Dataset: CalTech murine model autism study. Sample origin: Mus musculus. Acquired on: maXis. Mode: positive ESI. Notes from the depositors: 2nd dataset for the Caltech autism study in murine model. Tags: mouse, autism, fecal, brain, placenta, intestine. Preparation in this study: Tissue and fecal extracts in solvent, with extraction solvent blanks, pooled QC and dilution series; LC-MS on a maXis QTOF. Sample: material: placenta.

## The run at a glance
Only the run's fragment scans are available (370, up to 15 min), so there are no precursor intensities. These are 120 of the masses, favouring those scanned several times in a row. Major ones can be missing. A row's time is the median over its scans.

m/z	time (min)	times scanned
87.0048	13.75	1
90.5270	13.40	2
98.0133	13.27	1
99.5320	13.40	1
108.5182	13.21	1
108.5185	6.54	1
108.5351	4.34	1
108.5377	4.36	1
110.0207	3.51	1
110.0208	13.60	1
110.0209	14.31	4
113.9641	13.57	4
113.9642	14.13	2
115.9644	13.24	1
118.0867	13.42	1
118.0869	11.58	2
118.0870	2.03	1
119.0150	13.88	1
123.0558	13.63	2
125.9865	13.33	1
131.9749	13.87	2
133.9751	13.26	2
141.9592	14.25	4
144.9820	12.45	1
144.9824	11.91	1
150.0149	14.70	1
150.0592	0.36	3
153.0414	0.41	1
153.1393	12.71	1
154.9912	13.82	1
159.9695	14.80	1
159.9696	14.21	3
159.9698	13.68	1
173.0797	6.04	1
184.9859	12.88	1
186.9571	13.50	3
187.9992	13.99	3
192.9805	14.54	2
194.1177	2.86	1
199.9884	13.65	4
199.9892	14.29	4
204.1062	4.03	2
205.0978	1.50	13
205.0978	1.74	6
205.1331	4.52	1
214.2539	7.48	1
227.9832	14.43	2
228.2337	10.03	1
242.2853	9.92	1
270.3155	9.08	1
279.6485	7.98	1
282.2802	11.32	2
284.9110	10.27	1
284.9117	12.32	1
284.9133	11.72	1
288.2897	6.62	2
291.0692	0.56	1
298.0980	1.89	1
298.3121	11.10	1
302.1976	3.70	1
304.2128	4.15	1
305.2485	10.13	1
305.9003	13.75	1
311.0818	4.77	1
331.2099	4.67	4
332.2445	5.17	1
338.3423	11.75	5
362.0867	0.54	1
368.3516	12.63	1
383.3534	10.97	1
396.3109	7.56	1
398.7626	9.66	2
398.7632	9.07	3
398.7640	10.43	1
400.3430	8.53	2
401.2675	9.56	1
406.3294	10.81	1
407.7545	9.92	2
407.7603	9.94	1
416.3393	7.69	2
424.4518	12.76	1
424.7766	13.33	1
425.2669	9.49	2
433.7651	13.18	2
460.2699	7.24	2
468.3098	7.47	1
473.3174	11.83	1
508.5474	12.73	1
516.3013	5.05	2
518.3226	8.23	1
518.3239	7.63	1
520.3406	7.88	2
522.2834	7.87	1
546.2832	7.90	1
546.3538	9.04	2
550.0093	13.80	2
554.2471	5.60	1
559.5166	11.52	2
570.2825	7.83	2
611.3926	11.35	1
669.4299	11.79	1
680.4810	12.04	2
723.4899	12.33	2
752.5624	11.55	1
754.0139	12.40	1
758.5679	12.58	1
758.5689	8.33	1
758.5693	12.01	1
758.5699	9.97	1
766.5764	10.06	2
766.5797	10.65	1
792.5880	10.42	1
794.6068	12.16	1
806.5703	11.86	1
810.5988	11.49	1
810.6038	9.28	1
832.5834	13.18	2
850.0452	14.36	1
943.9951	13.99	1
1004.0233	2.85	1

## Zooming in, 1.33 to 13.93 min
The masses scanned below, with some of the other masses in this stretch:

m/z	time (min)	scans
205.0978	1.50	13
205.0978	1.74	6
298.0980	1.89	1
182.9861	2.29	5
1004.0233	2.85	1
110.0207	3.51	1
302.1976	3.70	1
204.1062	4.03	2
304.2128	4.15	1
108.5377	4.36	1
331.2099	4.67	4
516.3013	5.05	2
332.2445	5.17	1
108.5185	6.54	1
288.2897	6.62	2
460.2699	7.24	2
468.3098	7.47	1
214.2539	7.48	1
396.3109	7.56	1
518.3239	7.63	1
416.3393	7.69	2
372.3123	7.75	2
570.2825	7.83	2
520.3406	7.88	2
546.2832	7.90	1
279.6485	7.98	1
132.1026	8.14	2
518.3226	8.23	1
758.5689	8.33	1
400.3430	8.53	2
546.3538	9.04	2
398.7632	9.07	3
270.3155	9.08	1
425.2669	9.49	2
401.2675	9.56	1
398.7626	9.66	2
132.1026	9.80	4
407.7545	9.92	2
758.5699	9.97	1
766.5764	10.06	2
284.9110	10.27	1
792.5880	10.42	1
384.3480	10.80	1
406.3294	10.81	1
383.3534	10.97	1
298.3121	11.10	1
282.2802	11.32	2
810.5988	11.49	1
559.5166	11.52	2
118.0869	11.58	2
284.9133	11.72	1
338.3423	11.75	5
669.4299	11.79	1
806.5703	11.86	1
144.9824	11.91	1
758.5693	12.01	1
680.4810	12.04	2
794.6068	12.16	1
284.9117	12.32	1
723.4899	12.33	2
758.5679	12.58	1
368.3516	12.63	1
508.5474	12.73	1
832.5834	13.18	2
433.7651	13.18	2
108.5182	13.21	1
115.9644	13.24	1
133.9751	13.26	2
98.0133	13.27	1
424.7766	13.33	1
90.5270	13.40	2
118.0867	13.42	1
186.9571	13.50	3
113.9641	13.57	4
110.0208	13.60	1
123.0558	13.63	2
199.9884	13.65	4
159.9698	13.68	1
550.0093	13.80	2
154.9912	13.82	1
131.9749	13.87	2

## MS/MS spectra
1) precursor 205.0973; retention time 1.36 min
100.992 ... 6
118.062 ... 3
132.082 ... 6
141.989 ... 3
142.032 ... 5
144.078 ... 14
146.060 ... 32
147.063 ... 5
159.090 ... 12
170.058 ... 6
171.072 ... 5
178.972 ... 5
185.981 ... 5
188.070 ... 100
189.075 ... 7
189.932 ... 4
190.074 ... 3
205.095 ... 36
Level 2: Tryptophan | C11H12N2O2 | [M+H]+ | c12ccccc1c(CC(N)C(=O)O)c[nH]2 The isomer O=C(O)CNCc1c[nH]c2ccccc12 fits about as well.
Assigned peaks: 205.095 C11H13N2O2+ (precursor); 188.070 C11H10NO2+; 170.058 C11H8NO+; 159.090 C10H11N2+; 146.060 C9H8NO+

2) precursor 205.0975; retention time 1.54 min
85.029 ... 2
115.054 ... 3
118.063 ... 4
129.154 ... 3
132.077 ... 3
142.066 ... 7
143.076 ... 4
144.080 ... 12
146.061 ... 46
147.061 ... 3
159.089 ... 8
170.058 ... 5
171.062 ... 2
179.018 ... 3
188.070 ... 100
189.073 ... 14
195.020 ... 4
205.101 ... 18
Level 2: Tryptophan | C11H12N2O2 | [M+H]+ | NC(Cc1c[nH]c2ccccc12)C(=O)O Alternative with the same formula: O=C(O)CNCc1c[nH]c2ccccc12.
Assigned peaks: 188.070 C11H10NO2+; 144.080 C10H10N+; 142.066 C10H8N+

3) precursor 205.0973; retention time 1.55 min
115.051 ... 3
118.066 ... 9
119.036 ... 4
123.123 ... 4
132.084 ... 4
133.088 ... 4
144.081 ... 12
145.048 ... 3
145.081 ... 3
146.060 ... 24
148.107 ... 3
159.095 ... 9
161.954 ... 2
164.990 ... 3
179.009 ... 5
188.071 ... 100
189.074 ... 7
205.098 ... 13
[M+H]+ of Tryptophan (C11H12N2O2); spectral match. NC(Cc1c[nH]c2ccccc12)C(=O)O Ambiguous: O=C(O)CNCc1c[nH]c2ccccc12 fits too.
Assigned peaks: 205.098 C11H13N2O2+ (precursor); 188.071 C11H10NO2+; 146.060 C9H8NO+; 144.081 C10H10N+

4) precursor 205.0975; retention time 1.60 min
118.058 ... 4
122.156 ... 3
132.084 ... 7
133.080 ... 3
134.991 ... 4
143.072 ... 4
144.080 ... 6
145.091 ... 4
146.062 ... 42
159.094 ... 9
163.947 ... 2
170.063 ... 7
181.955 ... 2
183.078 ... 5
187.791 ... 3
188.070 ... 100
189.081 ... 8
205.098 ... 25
Neutral formula C11H12N2O2 ([M+H]+); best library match Tryptophan, SMILES NC(Cc1c[nH]c2ccccc12)C(=O)O. Could also be O=C(O)CNCc1c[nH]c2ccccc12.
Assigned peaks: 205.098 C11H13N2O2+ (precursor); 188.070 C11H10NO2+; 144.080 C10H10N+

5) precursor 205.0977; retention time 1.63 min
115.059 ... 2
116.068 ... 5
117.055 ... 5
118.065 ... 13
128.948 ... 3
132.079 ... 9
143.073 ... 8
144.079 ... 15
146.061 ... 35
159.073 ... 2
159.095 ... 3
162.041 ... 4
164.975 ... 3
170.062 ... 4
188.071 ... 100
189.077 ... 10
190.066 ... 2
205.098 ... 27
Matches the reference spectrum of Tryptophan. Formula C11H12N2O2, ion [M+H]+, structure NC(Cc1c[nH]c2ccccc12)C(=O)O. Could also be O=C(O)CNCc1c[nH]c2ccccc12.
Assigned peaks: 205.098 C11H13N2O2+ (precursor); 188.071 C11H10NO2+; 144.079 C10H10N+; 132.079 C9H10N+; 118.065 C8H8N+

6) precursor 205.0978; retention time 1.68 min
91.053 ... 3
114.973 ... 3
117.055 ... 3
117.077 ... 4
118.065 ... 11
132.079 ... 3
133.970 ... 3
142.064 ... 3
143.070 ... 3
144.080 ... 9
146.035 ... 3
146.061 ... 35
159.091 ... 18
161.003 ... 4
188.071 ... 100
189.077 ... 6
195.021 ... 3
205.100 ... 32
Formula C11H12N2O2, ion [M+H]+. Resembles Tryptophan (NC(Cc1c[nH]c2ccccc12)C(=O)O) but not peak for peak; possibly an isomer. Ambiguous: O=C(O)CNCc1c[nH]c2ccccc12 fits too. (Organoheterocyclic compounds / Indoles and derivatives).
Assigned peaks: 188.071 C11H10NO2+; 159.091 C10H11N2+; 146.061 C9H8NO+; 144.080 C10H10N+; 142.064 C10H8N+; 132.079 C9H10N+; 118.065 C8H8N+

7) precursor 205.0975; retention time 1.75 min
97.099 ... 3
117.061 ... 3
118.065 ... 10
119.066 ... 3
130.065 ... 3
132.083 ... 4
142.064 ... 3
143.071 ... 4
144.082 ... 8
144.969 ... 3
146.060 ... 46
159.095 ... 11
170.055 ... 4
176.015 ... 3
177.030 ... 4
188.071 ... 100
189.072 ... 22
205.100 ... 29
C11H12N2O2, seen as [M+H]+. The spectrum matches Tryptophan, c1ccc2c(CC(N)C(=O)O)c[nH]c2c1 (MSI level 2). Alternative with the same formula: O=C(O)CNCc1c[nH]c2ccccc12.
Assigned peaks: 188.071 C11H10NO2+; 146.060 C9H8NO+; 142.064 C10H8N+; 130.065 C9H8N+; 118.065 C8H8N+

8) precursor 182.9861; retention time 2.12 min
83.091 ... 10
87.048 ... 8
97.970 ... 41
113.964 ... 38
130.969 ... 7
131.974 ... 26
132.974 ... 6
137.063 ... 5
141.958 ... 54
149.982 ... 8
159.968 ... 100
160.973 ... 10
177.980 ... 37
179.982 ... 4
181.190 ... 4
Likely inorganic or metal-containing ion. Estimated probability 0.80.

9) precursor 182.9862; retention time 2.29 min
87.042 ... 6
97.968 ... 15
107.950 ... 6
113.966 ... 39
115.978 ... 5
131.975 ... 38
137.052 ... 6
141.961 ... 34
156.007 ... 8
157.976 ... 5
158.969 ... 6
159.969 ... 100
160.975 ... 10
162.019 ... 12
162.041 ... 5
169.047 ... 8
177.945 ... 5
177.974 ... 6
Likely inorganic or metal-containing ion. Estimated probability 0.80.

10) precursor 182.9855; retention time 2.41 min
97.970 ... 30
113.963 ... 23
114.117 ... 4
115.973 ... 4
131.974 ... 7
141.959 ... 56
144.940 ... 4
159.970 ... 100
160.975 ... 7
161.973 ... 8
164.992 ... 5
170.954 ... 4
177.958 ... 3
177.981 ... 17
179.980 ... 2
Likely inorganic or metal-containing ion. Estimated probability 0.80.

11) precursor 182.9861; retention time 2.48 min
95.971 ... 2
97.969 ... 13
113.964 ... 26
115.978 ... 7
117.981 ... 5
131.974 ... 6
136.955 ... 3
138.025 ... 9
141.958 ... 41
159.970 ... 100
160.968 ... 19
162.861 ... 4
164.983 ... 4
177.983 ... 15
Likely inorganic or metal-containing ion. Estimated probability 0.80.

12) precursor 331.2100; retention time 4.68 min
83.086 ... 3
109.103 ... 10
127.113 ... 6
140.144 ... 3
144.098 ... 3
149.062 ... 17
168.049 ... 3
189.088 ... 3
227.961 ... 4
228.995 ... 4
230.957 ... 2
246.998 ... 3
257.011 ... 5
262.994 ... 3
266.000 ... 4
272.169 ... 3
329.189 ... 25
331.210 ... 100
Not annotated.

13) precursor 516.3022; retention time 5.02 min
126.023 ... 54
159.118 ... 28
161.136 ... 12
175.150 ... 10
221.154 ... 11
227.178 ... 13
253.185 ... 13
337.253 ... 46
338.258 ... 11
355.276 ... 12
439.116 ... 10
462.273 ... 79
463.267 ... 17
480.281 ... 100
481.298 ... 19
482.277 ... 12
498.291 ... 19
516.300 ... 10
Composition C26H46NO7S+; not identified further. A better scan would help confirm this.

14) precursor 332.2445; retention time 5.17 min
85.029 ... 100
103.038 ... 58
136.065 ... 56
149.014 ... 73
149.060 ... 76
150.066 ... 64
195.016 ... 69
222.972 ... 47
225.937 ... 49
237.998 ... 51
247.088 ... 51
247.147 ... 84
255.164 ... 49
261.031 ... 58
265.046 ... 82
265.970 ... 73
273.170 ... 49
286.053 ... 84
Losses from the precursor: C3H9N to 273.170.

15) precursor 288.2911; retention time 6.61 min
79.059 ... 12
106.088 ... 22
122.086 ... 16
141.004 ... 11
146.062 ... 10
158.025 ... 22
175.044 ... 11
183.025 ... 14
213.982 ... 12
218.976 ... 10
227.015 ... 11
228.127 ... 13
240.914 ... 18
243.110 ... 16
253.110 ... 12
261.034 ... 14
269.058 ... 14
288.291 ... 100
Tentative composition C17H38NO2+. A better scan would help confirm this. Some main peaks are unassigned, so the spectrum may be mixed.

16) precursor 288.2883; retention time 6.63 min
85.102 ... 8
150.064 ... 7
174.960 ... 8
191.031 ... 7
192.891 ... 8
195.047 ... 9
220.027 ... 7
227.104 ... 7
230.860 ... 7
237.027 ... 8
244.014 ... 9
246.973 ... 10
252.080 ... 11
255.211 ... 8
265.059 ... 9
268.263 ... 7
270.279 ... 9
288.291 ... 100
Tentative composition C17H38NO2+. A better scan would help confirm this.

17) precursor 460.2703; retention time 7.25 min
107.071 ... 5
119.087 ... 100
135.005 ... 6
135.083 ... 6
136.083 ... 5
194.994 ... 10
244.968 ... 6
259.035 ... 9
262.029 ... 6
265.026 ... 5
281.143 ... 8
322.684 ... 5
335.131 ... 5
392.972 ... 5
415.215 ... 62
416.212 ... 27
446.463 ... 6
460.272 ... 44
Tentative composition C26H38NO6+. A better scan would help confirm this. Estimated probability 0.77.
Assigned peaks: 460.272 C26H38NO6+ (precursor); 119.087 C9H11+

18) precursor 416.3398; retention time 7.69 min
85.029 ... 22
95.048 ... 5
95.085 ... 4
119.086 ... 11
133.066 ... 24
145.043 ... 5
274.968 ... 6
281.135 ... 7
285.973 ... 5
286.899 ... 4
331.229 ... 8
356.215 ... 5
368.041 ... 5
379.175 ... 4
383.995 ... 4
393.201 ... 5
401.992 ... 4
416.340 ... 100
Tentative composition C23H46NO5+. A better scan would help confirm this.

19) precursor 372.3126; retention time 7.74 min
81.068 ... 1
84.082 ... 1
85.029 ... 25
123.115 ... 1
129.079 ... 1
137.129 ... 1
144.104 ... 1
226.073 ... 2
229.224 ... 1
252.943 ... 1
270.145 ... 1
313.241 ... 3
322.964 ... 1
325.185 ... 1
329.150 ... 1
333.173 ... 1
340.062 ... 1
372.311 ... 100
Tentative composition C21H42NO4+. Estimated probability 0.83. Class: Fatty Acyls.
Assigned peaks: 372.311 C21H42NO4+ (precursor); 123.115 C9H15+; 85.029 C4H5O2+; 81.068 C6H9+

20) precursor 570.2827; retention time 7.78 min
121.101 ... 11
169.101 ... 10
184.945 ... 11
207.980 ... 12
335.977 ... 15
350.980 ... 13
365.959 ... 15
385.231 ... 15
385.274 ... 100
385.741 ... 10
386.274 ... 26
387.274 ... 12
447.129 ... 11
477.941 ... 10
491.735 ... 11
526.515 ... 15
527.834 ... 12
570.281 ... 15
Tentative composition C28H45NO9P+. Estimated probability 0.53.
Assigned peaks: 570.281 C28H45NO9P+ (precursor); 387.274 C21H39O6+; 169.101 C13H13+; 121.101 C9H13+

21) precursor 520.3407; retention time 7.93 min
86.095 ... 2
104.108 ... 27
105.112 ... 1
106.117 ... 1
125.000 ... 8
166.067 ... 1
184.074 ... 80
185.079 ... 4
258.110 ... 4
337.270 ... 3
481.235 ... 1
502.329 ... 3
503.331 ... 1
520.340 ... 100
lysophosphatidylcholine; LPC 18:2; C26H50NO7P; [M+H]+.
Assigned peaks: 520.340 C26H51NO7P+ (precursor); 502.329 C26H49NO6P+; 337.270 C21H37O3+; 258.110 C8H21NO6P+; 125.000 C2H6O4P+; 104.108 C5H14NO+

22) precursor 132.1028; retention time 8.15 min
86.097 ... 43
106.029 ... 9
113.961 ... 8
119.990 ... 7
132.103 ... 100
C6H14NO2+; most likely C6H13NO2 as [M+H]+. No structure assigned. Estimated probability 0.71.
Assigned peaks: 132.103 C6H14NO2+ (precursor); 86.097 C5H12N+
Structure candidates for C6H13NO2 [M+H]+, most likely first: 30% Leucine, CC(C)CC(N)C(=O)O; 70% other

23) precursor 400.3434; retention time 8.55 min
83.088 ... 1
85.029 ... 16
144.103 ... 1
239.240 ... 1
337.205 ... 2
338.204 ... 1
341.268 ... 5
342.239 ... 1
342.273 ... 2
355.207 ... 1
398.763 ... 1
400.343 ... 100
Level 3: CAR 16:0 | C23H45NO4 | [M+H]+.
Assigned peaks: 400.343 C23H46NO4+ (precursor); 341.268 C20H37O4+; 85.029 C4H5O2+

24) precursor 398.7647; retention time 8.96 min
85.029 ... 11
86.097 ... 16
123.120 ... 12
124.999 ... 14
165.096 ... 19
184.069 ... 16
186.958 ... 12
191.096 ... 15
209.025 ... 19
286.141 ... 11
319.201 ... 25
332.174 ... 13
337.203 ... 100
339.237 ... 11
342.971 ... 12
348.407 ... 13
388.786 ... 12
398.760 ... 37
Not annotated.

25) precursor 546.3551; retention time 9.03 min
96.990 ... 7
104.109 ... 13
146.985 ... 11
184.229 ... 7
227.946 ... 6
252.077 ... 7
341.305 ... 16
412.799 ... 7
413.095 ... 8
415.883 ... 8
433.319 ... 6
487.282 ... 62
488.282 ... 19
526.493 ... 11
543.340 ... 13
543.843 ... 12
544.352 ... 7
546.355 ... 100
A weak lead: LPC 18:0, C26H54NO7P, [M+Na]+.

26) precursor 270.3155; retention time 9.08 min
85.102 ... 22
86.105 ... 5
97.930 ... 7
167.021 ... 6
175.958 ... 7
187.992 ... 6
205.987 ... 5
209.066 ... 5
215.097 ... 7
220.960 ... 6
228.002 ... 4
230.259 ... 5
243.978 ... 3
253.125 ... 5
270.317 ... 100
Composition C18H40N+; not identified further.

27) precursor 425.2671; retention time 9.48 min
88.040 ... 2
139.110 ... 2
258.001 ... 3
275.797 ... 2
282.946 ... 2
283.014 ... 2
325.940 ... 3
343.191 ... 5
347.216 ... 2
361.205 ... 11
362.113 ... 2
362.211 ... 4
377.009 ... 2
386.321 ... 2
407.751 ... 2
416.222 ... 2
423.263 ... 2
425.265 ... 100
Tentative composition C25H38NaO4+. Another ion of the same compound would help confirm this.

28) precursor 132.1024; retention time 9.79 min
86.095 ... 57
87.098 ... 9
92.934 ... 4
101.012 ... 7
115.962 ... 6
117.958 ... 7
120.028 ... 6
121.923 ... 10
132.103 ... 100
C6H14NO2+; most likely C6H13NO2 as [M+H]+. No structure assigned. Estimated probability 0.93. Class: Carboxylic acids and derivatives. A better scan would help confirm this.
Assigned peaks: 132.103 C6H14NO2+ (precursor); 86.095 C5H12N+
Structure candidates for C6H13NO2 [M+H]+, most likely first: 47% Leucine, CC(C)CC(N)C(=O)O; 6% Isoleucine, CCC(C)C(N)C(=O)O; 47% other

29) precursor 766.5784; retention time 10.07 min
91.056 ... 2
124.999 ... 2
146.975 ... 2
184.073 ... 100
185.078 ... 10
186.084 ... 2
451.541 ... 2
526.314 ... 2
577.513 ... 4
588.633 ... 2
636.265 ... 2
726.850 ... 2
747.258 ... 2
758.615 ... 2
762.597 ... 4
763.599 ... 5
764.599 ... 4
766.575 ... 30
ether phosphatidylcholine; PC O-36:5; C44H80NO7P; [M+H]+.
Assigned peaks: 766.575 C44H81NO7P+ (precursor); 184.073 C5H15NO4P+

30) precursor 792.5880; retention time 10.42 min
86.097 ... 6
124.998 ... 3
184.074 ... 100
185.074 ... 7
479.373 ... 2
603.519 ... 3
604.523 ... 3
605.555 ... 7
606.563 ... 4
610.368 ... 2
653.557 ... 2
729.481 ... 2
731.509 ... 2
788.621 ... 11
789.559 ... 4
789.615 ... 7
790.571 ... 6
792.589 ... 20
ether phosphatidylcholine; PC O-38:6; C46H82NO7P; [M+H]+.
Assigned peaks: 792.589 C46H83NO7P+ (precursor); 184.074 C5H15NO4P+; 86.097 C5H12N+

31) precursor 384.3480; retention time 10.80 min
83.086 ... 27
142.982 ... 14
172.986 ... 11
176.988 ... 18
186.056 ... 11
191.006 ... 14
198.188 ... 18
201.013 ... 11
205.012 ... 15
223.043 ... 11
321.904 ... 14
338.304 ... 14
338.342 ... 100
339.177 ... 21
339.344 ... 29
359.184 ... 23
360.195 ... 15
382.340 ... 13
Composition C23H46NO3+; not identified further.

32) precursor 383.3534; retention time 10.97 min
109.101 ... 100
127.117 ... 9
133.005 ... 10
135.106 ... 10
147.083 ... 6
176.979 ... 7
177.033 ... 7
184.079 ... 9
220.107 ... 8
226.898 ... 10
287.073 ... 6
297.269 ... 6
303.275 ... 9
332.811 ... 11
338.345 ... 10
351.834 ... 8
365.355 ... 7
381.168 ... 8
No confident match or formula.

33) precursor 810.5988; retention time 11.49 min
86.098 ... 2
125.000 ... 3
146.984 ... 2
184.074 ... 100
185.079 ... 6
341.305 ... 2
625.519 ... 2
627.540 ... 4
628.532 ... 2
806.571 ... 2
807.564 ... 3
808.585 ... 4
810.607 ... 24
PC 38:4, C46H84NO8P, [M+H]+; phosphatidylcholine by its class-specific fragments.

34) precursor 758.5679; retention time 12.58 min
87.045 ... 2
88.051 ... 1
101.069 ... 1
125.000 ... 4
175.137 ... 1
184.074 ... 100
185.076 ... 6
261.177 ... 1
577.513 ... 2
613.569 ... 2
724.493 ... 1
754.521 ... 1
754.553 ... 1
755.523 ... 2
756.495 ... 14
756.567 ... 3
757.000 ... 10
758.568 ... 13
phosphatidylcholine; PC 34:2; C42H80NO8P; [M+H]+.

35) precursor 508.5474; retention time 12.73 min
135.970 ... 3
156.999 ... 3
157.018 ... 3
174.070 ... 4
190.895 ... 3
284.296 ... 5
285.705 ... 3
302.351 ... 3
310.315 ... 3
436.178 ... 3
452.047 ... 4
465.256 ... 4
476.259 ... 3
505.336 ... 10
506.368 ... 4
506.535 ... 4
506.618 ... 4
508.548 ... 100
Tentative composition C34H70NO+. A better scan would help confirm this.

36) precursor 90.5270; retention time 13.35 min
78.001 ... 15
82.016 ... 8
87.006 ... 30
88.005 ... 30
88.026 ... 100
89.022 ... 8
Unknown.

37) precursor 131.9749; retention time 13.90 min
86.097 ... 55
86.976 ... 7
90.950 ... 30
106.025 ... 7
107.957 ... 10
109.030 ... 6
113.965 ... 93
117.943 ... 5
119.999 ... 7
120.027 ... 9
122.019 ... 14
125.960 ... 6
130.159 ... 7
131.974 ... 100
Likely iron adduct ion: FeC2H6NO2+. Estimated probability 0.95.

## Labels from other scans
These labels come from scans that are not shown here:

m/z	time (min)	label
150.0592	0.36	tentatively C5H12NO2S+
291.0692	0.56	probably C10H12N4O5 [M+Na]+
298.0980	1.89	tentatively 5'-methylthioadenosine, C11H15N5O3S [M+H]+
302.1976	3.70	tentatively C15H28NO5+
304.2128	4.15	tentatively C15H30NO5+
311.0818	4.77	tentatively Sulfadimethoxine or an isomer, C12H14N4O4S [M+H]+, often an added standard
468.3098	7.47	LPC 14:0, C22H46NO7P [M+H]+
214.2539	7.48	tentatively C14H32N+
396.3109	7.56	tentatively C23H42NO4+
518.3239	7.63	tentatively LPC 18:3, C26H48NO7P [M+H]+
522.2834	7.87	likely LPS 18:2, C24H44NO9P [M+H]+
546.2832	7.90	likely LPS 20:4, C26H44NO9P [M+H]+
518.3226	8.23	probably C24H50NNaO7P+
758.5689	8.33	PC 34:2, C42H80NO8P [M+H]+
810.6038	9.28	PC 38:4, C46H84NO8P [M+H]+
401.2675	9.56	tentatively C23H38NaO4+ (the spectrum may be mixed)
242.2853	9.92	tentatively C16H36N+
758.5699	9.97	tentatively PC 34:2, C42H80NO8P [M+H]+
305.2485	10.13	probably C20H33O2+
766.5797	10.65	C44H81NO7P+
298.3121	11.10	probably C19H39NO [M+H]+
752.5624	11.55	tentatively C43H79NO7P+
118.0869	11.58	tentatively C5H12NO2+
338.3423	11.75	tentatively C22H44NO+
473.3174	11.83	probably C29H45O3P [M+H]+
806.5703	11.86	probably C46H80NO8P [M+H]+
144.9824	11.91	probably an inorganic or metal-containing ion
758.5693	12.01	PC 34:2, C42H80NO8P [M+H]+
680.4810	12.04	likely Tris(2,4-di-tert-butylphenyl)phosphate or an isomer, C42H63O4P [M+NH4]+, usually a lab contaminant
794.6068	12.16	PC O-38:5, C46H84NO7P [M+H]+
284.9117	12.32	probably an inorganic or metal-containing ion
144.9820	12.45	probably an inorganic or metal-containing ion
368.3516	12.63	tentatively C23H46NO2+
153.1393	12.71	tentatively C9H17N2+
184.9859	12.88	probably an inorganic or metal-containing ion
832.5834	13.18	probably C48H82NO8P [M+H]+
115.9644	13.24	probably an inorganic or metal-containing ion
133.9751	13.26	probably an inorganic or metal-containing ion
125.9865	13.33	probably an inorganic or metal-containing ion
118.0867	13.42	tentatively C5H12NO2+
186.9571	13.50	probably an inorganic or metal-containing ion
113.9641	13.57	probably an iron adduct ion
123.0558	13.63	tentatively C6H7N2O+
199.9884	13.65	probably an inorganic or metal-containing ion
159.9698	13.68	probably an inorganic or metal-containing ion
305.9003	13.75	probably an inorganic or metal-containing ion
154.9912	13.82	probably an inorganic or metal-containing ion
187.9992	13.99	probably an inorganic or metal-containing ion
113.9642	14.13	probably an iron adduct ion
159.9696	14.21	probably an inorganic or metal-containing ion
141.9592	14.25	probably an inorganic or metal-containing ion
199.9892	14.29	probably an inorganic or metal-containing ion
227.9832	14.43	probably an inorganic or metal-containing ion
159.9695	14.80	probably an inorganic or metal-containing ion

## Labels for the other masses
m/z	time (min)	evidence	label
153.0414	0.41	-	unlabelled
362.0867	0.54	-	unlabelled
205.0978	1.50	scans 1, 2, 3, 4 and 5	putatively Tryptophan or an isomer, C11H12N2O2 [M+H]+
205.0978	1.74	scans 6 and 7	putatively Tryptophan or an isomer, C11H12N2O2 [M+H]+
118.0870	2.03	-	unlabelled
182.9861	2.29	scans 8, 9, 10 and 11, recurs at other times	probably an inorganic or metal-containing ion (perhaps background, or a peak's tail)
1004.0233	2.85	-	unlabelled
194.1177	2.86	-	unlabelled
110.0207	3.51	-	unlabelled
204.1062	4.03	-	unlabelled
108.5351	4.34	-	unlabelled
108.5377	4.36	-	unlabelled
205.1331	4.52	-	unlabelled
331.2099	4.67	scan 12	unlabelled
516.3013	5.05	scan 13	probably C26H46NO7S+
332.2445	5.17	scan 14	unlabelled
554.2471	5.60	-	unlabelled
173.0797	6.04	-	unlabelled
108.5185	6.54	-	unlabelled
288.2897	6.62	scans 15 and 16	tentatively C17H38NO2+ (the spectrum may be mixed)
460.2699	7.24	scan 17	tentatively C26H38NO6+
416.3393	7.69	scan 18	tentatively C23H46NO5+
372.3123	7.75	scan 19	tentatively C21H42NO4+
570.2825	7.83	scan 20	tentatively C28H45NO9P+
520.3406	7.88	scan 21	LPC 18:2, C26H50NO7P [M+H]+
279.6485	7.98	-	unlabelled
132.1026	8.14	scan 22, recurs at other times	probably C6H13NO2 [M+H]+ (perhaps background, or a peak's tail)
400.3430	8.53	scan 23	CAR 16:0, C23H45NO4 [M+H]+
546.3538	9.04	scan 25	tentatively LPC 18:0, C26H54NO7P [M+Na]+
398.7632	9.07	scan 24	unlabelled
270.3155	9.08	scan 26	probably C18H40N+
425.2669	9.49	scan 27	tentatively C25H38NaO4+
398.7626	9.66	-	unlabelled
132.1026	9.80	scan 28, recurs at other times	probably C6H13NO2 [M+H]+ (perhaps background, or a peak's tail)
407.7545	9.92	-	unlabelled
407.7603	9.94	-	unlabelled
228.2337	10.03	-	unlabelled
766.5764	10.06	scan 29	PC O-36:5, C44H80NO7P [M+H]+
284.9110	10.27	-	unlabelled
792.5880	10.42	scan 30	PC O-38:6, C46H82NO7P [M+H]+
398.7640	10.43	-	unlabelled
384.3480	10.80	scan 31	probably C23H46NO3+
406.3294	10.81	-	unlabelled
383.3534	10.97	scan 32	unlabelled
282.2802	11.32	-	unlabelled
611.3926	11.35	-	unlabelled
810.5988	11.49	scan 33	PC 38:4, C46H84NO8P [M+H]+
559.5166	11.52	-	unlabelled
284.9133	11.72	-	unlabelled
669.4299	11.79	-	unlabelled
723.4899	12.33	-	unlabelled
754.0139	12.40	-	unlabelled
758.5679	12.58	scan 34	PC 34:2, C42H80NO8P [M+H]+
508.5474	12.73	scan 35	tentatively C34H70NO+
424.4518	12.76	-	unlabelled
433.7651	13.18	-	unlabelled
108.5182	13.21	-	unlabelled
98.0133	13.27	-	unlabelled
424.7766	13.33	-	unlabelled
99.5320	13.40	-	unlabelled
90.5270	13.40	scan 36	unlabelled
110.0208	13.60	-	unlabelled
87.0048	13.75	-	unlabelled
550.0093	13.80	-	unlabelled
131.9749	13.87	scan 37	probably an iron adduct ion
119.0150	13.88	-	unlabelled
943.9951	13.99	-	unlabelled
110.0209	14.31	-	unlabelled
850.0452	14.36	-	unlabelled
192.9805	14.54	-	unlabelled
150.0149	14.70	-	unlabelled